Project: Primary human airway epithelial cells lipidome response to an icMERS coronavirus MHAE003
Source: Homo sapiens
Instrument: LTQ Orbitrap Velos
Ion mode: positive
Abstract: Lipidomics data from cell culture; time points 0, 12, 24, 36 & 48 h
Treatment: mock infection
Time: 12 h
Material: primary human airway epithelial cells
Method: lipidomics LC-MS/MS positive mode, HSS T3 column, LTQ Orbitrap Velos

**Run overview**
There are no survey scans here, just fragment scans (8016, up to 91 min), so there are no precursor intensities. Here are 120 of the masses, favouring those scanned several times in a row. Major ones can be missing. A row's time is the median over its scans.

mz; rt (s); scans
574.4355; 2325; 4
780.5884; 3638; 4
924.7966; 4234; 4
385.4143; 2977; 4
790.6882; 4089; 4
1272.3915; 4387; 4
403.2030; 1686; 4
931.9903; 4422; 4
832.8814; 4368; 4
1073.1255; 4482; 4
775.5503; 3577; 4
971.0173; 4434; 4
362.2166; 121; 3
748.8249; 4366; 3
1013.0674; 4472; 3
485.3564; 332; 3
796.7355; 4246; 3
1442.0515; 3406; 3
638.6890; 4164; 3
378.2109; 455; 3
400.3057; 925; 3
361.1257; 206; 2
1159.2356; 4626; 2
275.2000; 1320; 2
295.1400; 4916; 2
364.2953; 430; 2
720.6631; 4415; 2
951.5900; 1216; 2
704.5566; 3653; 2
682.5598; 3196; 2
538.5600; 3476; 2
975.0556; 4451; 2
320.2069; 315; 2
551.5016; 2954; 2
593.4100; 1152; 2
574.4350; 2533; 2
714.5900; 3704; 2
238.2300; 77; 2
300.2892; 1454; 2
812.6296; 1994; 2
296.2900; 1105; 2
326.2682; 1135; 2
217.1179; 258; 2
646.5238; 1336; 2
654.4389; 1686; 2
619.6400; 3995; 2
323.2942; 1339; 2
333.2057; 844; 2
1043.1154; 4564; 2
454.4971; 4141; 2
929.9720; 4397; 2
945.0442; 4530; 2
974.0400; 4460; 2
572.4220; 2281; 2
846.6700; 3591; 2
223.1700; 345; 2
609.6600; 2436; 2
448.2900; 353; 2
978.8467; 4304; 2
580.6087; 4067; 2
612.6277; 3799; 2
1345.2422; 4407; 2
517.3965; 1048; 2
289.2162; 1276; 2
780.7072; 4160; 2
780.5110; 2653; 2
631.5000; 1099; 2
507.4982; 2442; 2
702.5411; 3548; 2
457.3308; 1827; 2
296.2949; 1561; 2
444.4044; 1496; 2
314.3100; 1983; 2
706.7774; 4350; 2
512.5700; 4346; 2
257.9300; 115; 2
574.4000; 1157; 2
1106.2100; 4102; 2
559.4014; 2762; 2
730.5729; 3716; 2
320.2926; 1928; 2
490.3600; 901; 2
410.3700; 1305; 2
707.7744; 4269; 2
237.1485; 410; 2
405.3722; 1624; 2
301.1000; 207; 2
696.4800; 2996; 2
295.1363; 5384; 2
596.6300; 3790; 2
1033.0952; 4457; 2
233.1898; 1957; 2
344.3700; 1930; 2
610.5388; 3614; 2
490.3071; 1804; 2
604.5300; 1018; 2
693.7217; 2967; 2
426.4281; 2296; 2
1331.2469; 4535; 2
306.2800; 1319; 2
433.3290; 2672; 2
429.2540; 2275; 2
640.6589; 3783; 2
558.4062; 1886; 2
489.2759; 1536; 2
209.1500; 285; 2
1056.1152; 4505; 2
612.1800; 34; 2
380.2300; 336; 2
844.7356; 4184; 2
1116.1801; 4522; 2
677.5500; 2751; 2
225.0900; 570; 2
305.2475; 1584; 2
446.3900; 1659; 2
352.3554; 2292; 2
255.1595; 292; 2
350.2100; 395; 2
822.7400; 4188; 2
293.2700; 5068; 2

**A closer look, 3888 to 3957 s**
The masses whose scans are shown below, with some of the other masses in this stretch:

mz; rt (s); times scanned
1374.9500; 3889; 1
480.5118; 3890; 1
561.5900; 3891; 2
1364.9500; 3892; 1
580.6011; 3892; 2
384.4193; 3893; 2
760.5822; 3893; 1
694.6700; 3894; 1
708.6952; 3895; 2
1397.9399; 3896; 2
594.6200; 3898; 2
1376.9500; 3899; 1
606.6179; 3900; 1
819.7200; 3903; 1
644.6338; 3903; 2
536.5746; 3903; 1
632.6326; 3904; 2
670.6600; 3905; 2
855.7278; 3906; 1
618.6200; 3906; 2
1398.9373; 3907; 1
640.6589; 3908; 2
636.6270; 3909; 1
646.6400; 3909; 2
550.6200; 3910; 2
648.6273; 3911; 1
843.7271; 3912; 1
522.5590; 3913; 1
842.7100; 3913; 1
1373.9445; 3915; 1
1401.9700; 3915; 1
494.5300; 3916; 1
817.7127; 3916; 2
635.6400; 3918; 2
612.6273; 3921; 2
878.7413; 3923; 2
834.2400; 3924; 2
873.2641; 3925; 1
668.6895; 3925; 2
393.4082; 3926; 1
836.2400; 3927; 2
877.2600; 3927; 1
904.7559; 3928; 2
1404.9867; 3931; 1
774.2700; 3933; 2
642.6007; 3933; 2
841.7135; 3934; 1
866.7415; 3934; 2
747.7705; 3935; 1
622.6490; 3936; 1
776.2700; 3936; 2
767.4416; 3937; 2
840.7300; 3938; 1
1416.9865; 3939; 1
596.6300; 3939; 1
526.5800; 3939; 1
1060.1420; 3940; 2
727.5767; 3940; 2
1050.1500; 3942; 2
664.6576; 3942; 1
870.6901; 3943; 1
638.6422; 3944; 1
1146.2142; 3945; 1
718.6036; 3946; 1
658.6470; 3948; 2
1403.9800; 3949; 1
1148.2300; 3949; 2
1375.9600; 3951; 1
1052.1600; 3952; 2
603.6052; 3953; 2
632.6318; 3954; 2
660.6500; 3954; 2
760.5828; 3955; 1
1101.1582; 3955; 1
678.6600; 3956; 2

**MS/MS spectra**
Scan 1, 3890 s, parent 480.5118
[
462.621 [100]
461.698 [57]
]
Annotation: Best ion formula, uncertain: C32H66NO+. This scan alone may not settle the call.

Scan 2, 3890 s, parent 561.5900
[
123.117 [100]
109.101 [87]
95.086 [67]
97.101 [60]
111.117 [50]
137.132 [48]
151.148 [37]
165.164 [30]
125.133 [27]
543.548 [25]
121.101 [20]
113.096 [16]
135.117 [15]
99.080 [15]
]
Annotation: Fragments with one fitting formula: 123.117 C9H15+, 111.117 C8H15+, 109.101 C8H13+, 97.101 C7H13+, 95.086 C7H11+.

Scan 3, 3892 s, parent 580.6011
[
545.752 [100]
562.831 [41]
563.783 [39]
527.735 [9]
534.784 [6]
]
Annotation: The ion is C38H78NO2+. This scan alone may not settle the call. Some main peaks are unassigned, so the spectrum may be mixed.

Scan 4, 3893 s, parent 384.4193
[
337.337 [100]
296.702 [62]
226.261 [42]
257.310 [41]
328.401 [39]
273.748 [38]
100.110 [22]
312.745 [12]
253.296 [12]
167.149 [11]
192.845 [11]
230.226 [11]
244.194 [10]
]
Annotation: The ion is C25H54NO+. This scan alone may not settle the call. Some main peaks are unassigned, so the spectrum may be mixed.

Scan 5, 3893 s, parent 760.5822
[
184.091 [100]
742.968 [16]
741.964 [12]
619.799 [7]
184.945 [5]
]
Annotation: Best ion formula, uncertain: C42H83NO8P+. This scan alone may not settle the call. Some main peaks are unassigned, so the spectrum may be mixed.

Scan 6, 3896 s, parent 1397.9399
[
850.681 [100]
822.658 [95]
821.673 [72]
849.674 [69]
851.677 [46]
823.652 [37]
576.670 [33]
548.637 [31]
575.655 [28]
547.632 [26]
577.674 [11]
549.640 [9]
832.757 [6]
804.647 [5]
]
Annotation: Best ion formula, uncertain: C75H138NaO17P2+. The selected precursor is its M+2 isotope peak.

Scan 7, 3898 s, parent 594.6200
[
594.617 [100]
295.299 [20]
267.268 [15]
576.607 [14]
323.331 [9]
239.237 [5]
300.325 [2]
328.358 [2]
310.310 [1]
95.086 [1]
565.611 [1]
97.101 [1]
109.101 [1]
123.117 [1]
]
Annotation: Tentative formulas, best first: C39H80NO2+ 0.86. If right, neutral C39H79NO2, [M+H]+. Assuming C39H80NO2+: assigned ions: 576.607 C39H78NO+, 323.331 C22H43O+, 295.299 C20H39O+, 267.268 C18H35O+.

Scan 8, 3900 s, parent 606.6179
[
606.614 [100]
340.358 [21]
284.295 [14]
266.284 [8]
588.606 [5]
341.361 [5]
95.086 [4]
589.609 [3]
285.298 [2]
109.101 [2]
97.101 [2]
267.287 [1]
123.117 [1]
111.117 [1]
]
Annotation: Assigned ions: 340.358 C22H46NO+, 284.295 C18H38NO+. Tentatively the lipid Cer 40:0;O2 (C40H81NO3, [M+H-H2O]+).

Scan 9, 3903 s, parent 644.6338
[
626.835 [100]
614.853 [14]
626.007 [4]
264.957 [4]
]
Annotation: The ion is C43H82NO2+. This scan alone may not settle the call. Some main peaks are unassigned, so the spectrum may be mixed.

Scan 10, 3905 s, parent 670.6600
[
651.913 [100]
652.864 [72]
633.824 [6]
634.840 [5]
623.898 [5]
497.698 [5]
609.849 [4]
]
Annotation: Reads as inorganic or metal-containing ion.

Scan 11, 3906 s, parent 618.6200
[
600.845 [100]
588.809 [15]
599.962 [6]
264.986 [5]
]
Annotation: The ion is C41H80NO2+. This scan alone may not settle the call. Some main peaks are unassigned, so the spectrum may be mixed.

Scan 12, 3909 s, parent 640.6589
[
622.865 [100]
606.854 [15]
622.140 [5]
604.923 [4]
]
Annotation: Best ion formula, uncertain: C41H86NO3+. This scan alone may not settle the call.

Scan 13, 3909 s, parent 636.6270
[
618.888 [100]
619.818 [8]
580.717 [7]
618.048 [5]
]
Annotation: Best ion formula, uncertain: C41H82NO3+.

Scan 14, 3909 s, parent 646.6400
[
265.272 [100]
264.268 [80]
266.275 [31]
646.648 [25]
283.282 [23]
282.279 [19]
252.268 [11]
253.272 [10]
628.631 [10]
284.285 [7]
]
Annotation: Best ion formula, uncertain: C43H82NO2+. The selected precursor is its M+2 isotope peak.

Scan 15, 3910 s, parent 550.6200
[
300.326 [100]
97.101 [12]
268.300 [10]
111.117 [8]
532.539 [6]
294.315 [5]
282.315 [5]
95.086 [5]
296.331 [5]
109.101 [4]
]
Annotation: Fragments with one fitting formula: 111.117 C8H15+, 97.101 C7H13+, 95.086 C7H11+.

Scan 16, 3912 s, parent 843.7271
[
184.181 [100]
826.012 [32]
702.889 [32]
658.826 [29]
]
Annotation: Likely the lipid SM 44:1;O2 (C49H99N2O6P, [M+H]+). This scan alone may not settle the call.

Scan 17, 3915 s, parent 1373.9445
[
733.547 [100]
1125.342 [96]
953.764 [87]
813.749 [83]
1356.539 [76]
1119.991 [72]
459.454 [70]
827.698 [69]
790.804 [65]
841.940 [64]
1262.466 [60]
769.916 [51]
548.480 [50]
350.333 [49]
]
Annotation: Best ion formula, uncertain: C75H139O17P2+. Another ion of the same compound would help confirm this. Some main peaks are unassigned, so the spectrum may be mixed.

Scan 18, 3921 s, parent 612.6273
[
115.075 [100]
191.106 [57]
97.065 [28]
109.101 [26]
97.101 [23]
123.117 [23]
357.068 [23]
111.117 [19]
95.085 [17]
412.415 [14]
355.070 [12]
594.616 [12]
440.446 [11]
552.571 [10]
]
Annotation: Tentative formulas, best first: C39H82NO3+ 0.84. If right, neutral C39H81NO3, [M+H]+. Mass differences fit H2O to 594.616. Fragments with one fitting formula: 123.117 C9H15+, 111.117 C8H15+, 109.101 C8H13+, 97.101 C7H13+, 95.085 C7H11+.

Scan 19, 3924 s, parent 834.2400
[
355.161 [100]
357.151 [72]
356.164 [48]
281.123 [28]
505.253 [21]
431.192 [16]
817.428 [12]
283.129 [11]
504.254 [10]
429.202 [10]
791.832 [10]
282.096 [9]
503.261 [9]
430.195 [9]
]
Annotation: Reads as siloxane background ion. This scan alone may not settle the call.

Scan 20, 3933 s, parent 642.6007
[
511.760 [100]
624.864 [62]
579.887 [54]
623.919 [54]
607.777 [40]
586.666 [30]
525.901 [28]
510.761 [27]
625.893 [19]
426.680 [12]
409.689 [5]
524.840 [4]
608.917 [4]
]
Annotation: Best ion formula, uncertain: C39H80NO5+. Some main peaks are unassigned, so the spectrum may be mixed.

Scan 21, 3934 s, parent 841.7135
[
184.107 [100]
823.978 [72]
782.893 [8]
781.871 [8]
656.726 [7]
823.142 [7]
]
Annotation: Best ion formula, uncertain: C49H98N2O6P+. This scan alone may not settle the call. Some main peaks are unassigned, so the spectrum may be mixed.

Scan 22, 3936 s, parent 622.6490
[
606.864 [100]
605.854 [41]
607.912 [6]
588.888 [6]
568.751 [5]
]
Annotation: Best ion formula, uncertain: C41H84NO2+. This scan alone may not settle the call. Some main peaks are unassigned, so the spectrum may be mixed.

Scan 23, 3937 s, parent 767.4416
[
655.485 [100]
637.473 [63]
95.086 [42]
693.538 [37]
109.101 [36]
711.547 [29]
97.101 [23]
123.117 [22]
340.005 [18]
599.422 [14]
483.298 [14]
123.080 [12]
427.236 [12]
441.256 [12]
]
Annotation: Fragments with one fitting formula: 123.117 C9H15+, 109.101 C8H13+, 97.101 C7H13+, 95.086 C7H11+.

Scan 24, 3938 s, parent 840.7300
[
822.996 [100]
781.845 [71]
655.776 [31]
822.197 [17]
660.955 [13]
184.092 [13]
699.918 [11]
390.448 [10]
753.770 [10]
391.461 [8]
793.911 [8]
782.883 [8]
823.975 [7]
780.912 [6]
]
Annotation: Best ion formula, uncertain: C50H98NO8+. This scan alone may not settle the call. Some main peaks are unassigned, so the spectrum may be mixed.

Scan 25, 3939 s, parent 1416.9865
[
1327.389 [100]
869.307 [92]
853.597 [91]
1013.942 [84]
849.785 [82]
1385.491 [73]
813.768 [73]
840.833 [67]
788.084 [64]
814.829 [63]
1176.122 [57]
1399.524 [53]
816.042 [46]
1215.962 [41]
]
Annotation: Best ion formula, uncertain: C77H144NO17P2+. Some main peaks are unassigned, so the spectrum may be mixed.

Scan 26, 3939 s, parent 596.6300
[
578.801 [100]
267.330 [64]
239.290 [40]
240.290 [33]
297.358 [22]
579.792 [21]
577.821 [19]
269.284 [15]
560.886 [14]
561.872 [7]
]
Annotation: Reads as inorganic or metal-containing ion. This scan alone may not settle the call.

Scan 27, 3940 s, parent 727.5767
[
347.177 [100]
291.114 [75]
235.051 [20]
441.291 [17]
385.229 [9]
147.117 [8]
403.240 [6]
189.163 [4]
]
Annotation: Tentative formulas, best first: C46H80O4P+ 0.13. Fragments with one fitting formula: 147.117 C11H15+.

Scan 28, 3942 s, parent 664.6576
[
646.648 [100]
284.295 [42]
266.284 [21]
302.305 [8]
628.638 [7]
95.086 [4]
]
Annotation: Peaks explained: 646.648 C43H84NO2+, 628.638 C43H82NO+, 302.305 C18H40NO2+, 284.295 C18H38NO+, 266.284 C18H36N+, 95.086 C7H11+. Tentatively the lipid Cer 43:1;O2 (C43H85NO3, [M+H]+).

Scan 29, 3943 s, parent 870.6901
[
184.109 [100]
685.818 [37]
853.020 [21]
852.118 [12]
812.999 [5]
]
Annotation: Tentatively the lipid PC 42:2 (C50H96NO8P, [M+H]+). This scan alone may not settle the call.

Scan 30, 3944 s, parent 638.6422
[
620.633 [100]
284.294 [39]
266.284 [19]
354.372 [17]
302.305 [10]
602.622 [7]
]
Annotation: Fragment formulas: 620.633 C41H82NO2+, 602.622 C41H80NO+, 354.372 C23H48NO+, 302.305 C18H40NO2+, 284.294 C18H38NO+, 266.284 C18H36N+. Likely the lipid Cer 41:0;O2 (C41H83NO3, [M+H]+).

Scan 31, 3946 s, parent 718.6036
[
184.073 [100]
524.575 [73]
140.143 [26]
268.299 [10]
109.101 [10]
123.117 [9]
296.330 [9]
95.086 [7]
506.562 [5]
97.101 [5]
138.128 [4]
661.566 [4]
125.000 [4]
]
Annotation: Fragments with one fitting formula: 140.143 C9H18N+, 123.117 C9H15+, 109.101 C8H13+, 95.086 C7H11+.

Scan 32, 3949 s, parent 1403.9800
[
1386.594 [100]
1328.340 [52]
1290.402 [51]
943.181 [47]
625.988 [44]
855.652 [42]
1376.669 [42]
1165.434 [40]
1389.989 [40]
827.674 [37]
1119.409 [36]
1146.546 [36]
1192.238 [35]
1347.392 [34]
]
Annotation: Best ion formula, uncertain: C77H145O17P2+. Another ion of the same compound would help confirm this. Some main peaks are unassigned, so the spectrum may be mixed.

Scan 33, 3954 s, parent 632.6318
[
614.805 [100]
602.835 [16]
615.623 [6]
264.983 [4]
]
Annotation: The ion is C42H82NO2+. This scan alone may not settle the call. Some main peaks are unassigned, so the spectrum may be mixed.

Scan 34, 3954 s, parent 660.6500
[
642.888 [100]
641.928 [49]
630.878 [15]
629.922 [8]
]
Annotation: Reads as inorganic or metal-containing ion. This scan alone may not settle the call.

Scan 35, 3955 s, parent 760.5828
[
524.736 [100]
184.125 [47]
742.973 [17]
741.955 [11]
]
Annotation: Best ion formula, uncertain: C42H83NO8P+. Some main peaks are unassigned, so the spectrum may be mixed.

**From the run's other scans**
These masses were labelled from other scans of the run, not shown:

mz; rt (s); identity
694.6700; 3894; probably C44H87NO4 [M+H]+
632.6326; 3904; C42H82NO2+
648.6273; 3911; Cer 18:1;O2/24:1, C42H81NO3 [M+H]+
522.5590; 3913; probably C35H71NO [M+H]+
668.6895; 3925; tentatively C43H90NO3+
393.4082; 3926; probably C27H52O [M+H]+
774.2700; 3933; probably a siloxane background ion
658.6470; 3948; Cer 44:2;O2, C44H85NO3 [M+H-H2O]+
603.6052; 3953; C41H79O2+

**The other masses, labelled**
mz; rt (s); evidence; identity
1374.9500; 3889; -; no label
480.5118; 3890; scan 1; tentatively C32H66NO+
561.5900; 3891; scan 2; no label
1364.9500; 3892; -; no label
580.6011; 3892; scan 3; probably C38H78NO2+ (the spectrum may be mixed)
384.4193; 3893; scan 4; probably C25H54NO+ (the spectrum may be mixed)
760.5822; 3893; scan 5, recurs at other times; tentatively C42H83NO8P+ (the spectrum may be mixed) (perhaps background, or a peak's tail)
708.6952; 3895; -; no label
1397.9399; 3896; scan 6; perhaps an isotope peak of C75H138NaO17P2+
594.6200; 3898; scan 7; no label
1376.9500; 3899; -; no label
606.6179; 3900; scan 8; tentatively Cer 40:0;O2, C40H81NO3 [M+H-H2O]+
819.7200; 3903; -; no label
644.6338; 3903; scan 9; probably C43H82NO2+ (the spectrum may be mixed)
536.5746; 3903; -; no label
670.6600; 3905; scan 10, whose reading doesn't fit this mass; no label
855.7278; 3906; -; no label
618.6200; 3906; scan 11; probably C41H80NO2+ (the spectrum may be mixed)
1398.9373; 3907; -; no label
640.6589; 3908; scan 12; tentatively C41H86NO3+
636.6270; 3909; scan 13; tentatively C41H82NO3+
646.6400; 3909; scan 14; perhaps an isotope peak of C43H82NO2+
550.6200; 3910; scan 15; no label
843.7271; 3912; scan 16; likely SM 44:1;O2, C49H99N2O6P [M+H]+
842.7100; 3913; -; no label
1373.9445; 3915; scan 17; tentatively C75H139O17P2+ (the spectrum may be mixed)
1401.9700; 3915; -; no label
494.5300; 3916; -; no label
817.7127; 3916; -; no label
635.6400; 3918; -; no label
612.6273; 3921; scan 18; no label
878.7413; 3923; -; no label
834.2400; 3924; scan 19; probably a siloxane background ion
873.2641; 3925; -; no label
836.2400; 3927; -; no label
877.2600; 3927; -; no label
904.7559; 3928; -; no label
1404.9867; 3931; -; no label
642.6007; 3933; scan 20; tentatively C39H80NO5+ (the spectrum may be mixed)
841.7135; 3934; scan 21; tentatively C49H98N2O6P+ (the spectrum may be mixed)
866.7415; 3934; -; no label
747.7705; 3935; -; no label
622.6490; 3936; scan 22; tentatively C41H84NO2+ (the spectrum may be mixed)
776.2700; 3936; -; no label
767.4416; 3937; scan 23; no label
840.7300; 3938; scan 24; tentatively C50H98NO8+ (the spectrum may be mixed)
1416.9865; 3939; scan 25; tentatively C77H144NO17P2+ (the spectrum may be mixed)
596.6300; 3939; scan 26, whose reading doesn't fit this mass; no label
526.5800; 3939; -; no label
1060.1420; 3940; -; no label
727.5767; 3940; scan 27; no label
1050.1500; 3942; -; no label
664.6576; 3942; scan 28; tentatively Cer 43:1;O2, C43H85NO3 [M+H]+
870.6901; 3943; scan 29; tentatively PC 42:2, C50H96NO8P [M+H]+
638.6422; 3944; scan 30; likely Cer 41:0;O2, C41H83NO3 [M+H]+
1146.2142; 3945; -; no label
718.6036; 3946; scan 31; no label
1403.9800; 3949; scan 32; tentatively C77H145O17P2+ (the spectrum may be mixed)
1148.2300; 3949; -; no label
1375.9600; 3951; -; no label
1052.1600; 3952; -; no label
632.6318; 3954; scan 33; probably C42H82NO2+ (the spectrum may be mixed)
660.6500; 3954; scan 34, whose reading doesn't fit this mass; no label
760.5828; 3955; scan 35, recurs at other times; tentatively C42H83NO8P+ (the spectrum may be mixed) (perhaps background, or a peak's tail)
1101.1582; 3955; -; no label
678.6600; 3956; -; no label